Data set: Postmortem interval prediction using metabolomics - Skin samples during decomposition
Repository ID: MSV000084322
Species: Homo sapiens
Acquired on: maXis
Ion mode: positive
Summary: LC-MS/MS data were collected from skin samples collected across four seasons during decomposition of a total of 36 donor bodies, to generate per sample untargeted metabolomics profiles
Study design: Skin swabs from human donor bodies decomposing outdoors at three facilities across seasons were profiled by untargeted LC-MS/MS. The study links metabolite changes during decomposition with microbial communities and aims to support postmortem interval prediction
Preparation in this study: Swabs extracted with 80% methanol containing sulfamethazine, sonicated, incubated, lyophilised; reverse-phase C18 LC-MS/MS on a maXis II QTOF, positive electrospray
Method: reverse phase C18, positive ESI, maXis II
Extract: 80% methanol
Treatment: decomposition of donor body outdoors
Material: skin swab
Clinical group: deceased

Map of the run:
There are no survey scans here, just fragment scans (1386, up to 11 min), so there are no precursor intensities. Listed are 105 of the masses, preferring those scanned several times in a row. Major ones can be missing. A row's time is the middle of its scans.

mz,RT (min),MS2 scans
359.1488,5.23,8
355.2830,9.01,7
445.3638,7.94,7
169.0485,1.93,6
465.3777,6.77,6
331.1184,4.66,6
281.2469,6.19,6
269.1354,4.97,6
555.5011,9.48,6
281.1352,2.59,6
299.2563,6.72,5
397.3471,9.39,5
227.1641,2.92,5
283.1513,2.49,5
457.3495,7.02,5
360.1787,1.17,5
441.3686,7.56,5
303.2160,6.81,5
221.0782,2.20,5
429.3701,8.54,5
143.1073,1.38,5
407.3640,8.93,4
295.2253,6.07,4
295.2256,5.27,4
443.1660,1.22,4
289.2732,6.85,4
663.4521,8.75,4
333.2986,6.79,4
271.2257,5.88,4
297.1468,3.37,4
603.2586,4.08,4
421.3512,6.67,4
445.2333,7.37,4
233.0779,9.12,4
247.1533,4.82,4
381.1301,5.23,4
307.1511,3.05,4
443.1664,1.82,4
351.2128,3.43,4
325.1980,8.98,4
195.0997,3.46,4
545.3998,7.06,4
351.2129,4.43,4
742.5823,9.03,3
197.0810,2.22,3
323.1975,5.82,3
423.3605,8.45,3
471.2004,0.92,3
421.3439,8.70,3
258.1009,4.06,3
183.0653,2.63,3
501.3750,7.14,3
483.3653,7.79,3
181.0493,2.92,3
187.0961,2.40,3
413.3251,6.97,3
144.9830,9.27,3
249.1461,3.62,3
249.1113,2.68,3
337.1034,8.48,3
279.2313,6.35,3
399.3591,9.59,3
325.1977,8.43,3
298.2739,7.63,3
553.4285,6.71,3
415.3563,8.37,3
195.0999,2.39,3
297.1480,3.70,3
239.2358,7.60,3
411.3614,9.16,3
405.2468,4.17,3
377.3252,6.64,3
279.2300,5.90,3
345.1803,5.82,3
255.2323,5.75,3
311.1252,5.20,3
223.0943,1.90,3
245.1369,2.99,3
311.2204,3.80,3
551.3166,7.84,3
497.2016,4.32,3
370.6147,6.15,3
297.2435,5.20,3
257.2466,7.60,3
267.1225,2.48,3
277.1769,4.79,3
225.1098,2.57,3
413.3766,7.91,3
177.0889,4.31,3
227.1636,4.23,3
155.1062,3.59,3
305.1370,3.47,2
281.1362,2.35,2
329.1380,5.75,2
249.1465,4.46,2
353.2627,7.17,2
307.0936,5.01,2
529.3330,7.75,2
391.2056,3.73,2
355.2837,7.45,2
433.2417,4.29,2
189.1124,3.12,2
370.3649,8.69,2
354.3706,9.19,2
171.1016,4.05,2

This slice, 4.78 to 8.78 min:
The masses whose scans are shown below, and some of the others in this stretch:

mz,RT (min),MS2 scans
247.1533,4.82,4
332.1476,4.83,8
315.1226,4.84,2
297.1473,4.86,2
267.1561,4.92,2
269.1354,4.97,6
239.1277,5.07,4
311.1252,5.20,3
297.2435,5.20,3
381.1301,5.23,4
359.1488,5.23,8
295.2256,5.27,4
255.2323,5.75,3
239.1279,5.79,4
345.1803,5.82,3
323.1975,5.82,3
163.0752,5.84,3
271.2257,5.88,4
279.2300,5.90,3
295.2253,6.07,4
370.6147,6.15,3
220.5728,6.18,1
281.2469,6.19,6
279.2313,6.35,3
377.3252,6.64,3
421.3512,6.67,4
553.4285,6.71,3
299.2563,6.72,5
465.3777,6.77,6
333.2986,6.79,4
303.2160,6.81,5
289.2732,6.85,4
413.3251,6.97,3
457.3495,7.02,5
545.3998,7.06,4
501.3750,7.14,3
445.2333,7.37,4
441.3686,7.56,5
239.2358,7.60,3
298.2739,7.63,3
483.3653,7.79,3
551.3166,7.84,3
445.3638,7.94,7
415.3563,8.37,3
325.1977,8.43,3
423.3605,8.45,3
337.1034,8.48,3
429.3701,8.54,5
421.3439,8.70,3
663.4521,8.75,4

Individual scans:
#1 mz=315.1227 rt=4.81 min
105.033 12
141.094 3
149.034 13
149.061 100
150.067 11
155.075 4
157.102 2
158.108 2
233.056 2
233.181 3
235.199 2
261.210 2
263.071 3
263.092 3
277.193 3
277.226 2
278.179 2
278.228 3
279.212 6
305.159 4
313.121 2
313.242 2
[M+H]+ of C18H18O5, probably Diethylene glycol dibenzoate, O=C(OCCOCCOC(=O)c1ccccc1)c1ccccc1. This scan alone may not settle the call. Estimated probability 0.87.
Peak assignments: 105.033 = C7H5O+ benzoyl; 149.061 = C9H9O2+ (*CCOC(=O)c1ccccc1)
Structure candidates for C18H18O5 [M+H]+, most likely first: Diethylene glycol dibenzoate, O=C(OCCOCCOC(=O)c1ccccc1)c1ccccc1 87%; something else 13%

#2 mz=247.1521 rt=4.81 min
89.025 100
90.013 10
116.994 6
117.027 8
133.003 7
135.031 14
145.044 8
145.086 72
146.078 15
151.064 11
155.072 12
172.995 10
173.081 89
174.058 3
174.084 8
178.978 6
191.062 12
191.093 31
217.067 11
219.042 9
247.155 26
Ion C12H23O5+, likely [M+H]+ of C12H22O5; structure open. This scan alone may not settle the call. Estimated probability 0.92.
Peak assignments: 89.025 = C3H5O3+; 145.086 = C7H13O3+; 173.081 = C8H13O4+ (C4H10O lost); 191.093 = C8H15O5+ (C4H8 lost); 247.155 = C12H23O5+ (precursor)
Structure candidates for C12H22O5 [M+H]+, most likely first: dibutyl (s)-malate, CCCCOC(=O)CC(O)C(=O)OCCCC 17%; butyl 2-(2-butoxy-2-oxoethoxy)acetate, CCCCOC(=O)COCC(=O)OCCCC 5%; something else 78%

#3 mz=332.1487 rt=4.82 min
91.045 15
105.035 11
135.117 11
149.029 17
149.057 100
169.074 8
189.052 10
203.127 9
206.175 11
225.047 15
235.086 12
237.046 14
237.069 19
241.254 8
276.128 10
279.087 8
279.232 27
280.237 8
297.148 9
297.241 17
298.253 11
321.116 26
Best ion formula, uncertain: C18H22NO5+. Some main peaks are unassigned, so the spectrum may be mixed.

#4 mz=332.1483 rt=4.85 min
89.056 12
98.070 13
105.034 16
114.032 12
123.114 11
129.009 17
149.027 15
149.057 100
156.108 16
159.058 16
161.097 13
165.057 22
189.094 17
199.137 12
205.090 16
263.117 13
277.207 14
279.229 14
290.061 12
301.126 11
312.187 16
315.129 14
Composition C18H22NO5+; not identified further. This scan alone may not settle the call. Some main peaks are unassigned, so the spectrum may be mixed.

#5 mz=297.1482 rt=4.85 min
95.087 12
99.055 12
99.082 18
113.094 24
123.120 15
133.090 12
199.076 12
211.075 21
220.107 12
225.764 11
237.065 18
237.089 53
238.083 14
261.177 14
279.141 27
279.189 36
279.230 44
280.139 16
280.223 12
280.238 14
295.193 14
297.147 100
Best ion formula, uncertain: C19H21O3+.

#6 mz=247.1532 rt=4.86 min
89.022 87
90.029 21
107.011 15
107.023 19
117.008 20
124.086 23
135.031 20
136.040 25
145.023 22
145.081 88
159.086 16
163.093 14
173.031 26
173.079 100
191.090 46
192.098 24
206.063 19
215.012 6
Losses from the precursor: C4H8 to 191.090. Low-mass fragments fit 89.022 C3H5O3+. No formula scored well. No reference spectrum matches.

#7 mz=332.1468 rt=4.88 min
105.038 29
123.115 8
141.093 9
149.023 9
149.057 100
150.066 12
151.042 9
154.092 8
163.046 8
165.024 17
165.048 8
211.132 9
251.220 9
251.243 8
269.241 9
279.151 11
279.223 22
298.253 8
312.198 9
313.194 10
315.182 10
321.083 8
Best ion formula, uncertain: C18H22NO5+. This scan alone may not settle the call. Some main peaks are unassigned, so the spectrum may be mixed.

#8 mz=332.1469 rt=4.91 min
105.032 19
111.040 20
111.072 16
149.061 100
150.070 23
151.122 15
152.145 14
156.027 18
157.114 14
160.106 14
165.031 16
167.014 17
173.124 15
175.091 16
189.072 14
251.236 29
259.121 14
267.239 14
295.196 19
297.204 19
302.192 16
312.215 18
Composition C18H22NO5+; not identified further. This scan alone may not settle the call. Some main peaks are unassigned, so the spectrum may be mixed.

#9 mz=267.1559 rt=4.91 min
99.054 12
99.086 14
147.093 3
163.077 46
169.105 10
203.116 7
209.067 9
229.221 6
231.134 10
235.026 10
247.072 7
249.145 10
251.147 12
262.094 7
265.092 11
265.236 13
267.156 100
Losses from the precursor: H2O to 249.145, 2 H2O to 231.134. No formula scored well. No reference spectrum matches.

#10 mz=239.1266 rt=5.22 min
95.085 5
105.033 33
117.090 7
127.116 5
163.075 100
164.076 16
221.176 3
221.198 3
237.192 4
Ion C13H19O4+, likely [M+H]+ of C13H18O4; structure open. Estimated probability 0.99. Likely class: Benzene and substituted derivatives.
Peak assignments: 95.085 = C7H11+; 105.033 = C7H5O+; 117.090 = C6H13O2+; 163.075 = C10H11O2+ (C3H8O2 lost)

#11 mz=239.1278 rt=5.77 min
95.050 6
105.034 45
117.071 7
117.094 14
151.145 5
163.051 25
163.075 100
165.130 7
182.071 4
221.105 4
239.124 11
Ion C13H19O4+, likely [M+H]+ of C13H18O4; structure open. Estimated probability 0.94. Likely class: Benzene and substituted derivatives.
Peak assignments: 95.050 = C6H7O+; 105.034 = C7H5O+; 117.071 = C9H9+; 163.075 = C10H11O2+ (C3H8O2 lost)

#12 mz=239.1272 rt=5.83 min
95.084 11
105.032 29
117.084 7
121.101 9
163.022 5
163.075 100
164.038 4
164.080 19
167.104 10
Ion C13H19O4+, likely [M+H]+ of C13H18O4; structure open. Estimated probability 0.97.
Peak assignments: 95.084 = C7H11+; 105.032 = C7H5O+; 121.101 = C9H13+; 163.075 = C10H11O2+ (C3H8O2 lost)

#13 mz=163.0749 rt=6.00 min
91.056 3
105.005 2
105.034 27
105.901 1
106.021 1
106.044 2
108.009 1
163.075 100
Composition C10H11O2+; not identified further. Estimated probability 1.00.
Peak assignments: 91.056 = C7H7+ (C3H4O2 lost); 105.034 = C7H5O+ (C3H6O lost); 163.075 = C10H11O2+ (precursor)
Structure candidates, most likely first: Allyl benzoate, C=CCOC(=O)c1ccccc1 as [M+H]+ 38%; Benzoylacetone, CC(=O)CC(=O)c1ccccc1 as [M+H]+ 11%; 3-hydroxypropyl benzoate, O=C(OCCCO)c1ccccc1 as [M+H-H2O]+ 6%; something else 45%

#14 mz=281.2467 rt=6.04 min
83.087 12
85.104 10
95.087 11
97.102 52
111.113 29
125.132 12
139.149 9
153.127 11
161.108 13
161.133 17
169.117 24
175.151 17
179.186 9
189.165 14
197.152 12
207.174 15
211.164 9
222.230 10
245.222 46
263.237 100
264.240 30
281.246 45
Composition C18H33O2+; not identified further. Estimated probability 1.00.
Peak assignments: 83.087 = C6H11+; 95.087 = C7H11+; 97.102 = C7H13+; 125.132 = C9H17+; 139.149 = C10H19+; 153.127 = C10H17O+; 197.152 = C12H21O2+ (C6H12 lost); 207.174 = C14H23O+ (C4H10O lost); 263.237 = C18H31O+ (H2O lost); 281.246 = C18H33O2+ (precursor)

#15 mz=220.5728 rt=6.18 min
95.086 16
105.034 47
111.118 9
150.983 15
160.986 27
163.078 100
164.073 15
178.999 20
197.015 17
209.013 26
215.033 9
No formula scored well. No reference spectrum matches.

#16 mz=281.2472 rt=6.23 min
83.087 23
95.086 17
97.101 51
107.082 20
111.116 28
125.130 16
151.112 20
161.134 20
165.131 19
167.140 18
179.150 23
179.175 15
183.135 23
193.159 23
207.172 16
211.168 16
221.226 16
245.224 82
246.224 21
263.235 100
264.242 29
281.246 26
Composition C18H33O2+; not identified further. Estimated probability 1.00.
Peak assignments: 83.087 = C6H11+; 95.086 = C7H11+; 97.101 = C7H13+; 111.116 = C8H15+; 151.112 = C10H15O+; 193.159 = C13H21O+ (C5H12O lost); 211.168 = C13H23O2+ (C5H10 lost); 221.226 = C16H29+ (C2H4O2 lost); 245.224 = C18H29+ (2 H2O lost); 263.235 = C18H31O+ (H2O lost); 281.246 = C18H33O2+ (precursor)

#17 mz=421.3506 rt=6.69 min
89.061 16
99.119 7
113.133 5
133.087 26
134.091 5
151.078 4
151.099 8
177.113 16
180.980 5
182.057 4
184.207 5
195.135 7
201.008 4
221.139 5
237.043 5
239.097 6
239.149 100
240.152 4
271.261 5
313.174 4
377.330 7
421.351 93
Composition C23H49O6+; not identified further. Possibly formed in the source. Estimated probability 0.95.
Peak assignments: 113.133 = C8H17+; 239.149 = C10H23O6+; 271.261 = C17H35O2+; 377.330 = C21H45O5+ (C2H4O lost); 421.351 = C23H49O6+ (precursor)

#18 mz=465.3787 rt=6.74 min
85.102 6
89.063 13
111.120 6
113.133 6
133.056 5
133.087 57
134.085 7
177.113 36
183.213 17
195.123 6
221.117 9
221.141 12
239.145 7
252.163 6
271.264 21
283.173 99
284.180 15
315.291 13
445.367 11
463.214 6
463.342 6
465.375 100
Ion C25H53O7+, likely [M+H]+ of C25H52O7; structure open. Estimated probability 0.94.
Peak assignments: 85.102 = C6H13+; 113.133 = C8H17+; 195.123 = C8H19O5+; 271.264 = C17H35O2+; 283.173 = C12H27O7+; 315.291 = C19H39O3+; 465.375 = C25H53O7+ (precursor)
Structure candidates for C25H52O7 [M+H]+, most likely first: CCCCCCCCCCCCCOCCOCCOCCOCCOCCOCCO 34%; CC(C)CCCCCCCCCCOCCOCCOCCOCCOCCOCCO 13%; something else 53%

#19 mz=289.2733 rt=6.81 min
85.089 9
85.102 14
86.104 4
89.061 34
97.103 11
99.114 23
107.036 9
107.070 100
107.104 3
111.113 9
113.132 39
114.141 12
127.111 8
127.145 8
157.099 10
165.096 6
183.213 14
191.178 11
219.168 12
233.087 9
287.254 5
Ion C17H37O3+, likely [M+H]+ of C17H36O3; structure open. Estimated probability 0.93.
Peak assignments: 85.102 = C6H13+; 97.103 = C7H13+; 107.070 = C4H11O3+; 113.132 = C8H17+; 127.111 = C8H15O+; 191.178 = C14H23+
Structure candidates for C17H36O3 [M+H]+, most likely first: 2-(2-tridecoxyethoxy)ethanol, CCCCCCCCCCCCCOCCOCCO 39%; 2-[2-(11-methyldodecoxy)ethoxy]ethanol, CC(C)CCCCCCCCCCOCCOCCO 4%; something else 57%

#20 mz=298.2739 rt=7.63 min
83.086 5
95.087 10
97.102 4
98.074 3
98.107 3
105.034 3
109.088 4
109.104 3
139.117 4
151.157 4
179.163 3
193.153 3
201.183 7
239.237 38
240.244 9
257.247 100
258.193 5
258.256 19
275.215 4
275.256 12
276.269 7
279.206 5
Composition C18H36NO2+; not identified further. Estimated probability 0.95.
Peak assignments: 83.086 = C6H11+; 95.087 = C7H11+; 201.183 = C12H25O2+ (C6H11N lost); 239.237 = C16H31O+ (C2H5NO lost); 257.247 = C16H33O2+ (C2H3N lost)

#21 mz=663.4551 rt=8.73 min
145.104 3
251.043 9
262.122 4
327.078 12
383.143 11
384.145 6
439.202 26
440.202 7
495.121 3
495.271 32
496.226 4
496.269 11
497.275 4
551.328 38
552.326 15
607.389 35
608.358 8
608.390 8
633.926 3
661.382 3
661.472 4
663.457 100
C42H63O4P, [M+H]+: Tris(2,4-di-tert-butylphenyl)phosphate or an isomer (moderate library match). CC(C)(C)c1ccc(OP(=O)(Oc2ccc(C(C)(C)C)cc2C(C)(C)C)Oc2ccc(C(C)(C)C)cc2C(C)(C)C)c(C(C)(C)C)c1.
Peak assignments: 383.143 = C22H24O4P+; 439.202 = C26H32O4P+; 495.271 = C30H40O4P+; 551.328 = C34H48O4P+; 607.389 = C38H56O4P+ (C4H8 lost); 663.457 = C42H64O4P+ (precursor)

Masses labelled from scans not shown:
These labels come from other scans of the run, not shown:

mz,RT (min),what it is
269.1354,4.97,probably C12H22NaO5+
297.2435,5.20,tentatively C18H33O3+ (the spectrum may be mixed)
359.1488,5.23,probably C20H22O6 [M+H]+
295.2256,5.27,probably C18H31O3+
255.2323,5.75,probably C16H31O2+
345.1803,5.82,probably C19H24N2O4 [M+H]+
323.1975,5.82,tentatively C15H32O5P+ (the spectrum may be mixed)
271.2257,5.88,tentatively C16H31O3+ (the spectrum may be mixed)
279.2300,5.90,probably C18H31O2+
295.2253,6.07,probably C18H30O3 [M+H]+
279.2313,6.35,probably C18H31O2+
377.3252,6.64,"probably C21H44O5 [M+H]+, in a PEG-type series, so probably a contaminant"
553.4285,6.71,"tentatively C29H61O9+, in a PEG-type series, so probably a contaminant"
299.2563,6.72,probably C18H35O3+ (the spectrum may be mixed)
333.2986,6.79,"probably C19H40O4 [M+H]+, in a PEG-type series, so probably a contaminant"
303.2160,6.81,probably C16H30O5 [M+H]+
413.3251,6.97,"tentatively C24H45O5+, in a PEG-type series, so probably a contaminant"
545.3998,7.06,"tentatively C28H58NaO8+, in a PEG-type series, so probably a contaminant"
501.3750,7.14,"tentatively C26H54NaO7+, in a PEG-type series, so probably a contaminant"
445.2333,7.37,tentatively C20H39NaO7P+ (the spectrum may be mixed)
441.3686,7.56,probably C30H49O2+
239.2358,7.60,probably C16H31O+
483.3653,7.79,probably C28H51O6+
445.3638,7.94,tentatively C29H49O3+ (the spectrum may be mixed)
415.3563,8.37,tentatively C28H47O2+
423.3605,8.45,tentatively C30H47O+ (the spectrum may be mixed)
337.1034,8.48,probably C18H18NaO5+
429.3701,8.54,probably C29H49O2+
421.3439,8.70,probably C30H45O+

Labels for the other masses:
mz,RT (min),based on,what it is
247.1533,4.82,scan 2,probably C12H22O5 [M+H]+
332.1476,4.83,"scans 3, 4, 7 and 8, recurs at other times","tentatively C18H22NO5+ (the spectrum may be mixed) (perhaps background, or a peak's tail)"
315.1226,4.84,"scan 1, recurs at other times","likely Diethylene glycol dibenzoate, C18H18O5 [M+H]+, usually a lab contaminant (perhaps background, or a peak's tail)"
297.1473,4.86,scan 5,tentatively C19H21O3+
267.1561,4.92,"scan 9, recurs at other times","unlabelled (perhaps background, or a peak's tail)"
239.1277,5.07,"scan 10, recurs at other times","probably C13H18O4 [M+H]+ (perhaps background, or a peak's tail)"
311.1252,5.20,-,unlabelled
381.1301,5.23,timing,probably [M+Na]+ of the molecule that gives 359.1488 (C20H22O6)
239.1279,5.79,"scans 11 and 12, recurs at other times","probably C13H18O4 [M+H]+ (perhaps background, or a peak's tail)"
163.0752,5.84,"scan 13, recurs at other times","C10H11O2+ (perhaps background, or a peak's tail)"
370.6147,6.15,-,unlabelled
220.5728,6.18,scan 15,unlabelled
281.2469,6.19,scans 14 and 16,C18H33O2+
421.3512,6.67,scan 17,"C23H49O6+, in a PEG-type series, so probably a contaminant"
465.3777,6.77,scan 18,"probably C25H52O7 [M+H]+, in a PEG-type series, so probably a contaminant"
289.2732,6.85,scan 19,"probably C17H36O3 [M+H]+, in a PEG-type series, so probably a contaminant"
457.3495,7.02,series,"likely a PEG-type polymer or detergent, in a series with steps of C2H4O"
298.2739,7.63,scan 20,C18H36NO2+
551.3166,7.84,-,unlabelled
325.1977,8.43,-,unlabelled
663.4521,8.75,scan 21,"tentatively Tris(2,4-di-tert-butylphenyl)phosphate or an isomer, C42H63O4P [M+H]+, usually a lab contaminant"

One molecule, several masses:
- At 5.23 min, 2 masses probably come from one molecule, C20H22O6: 359.1488 [M+H]+ and 381.1301 [M+Na]+.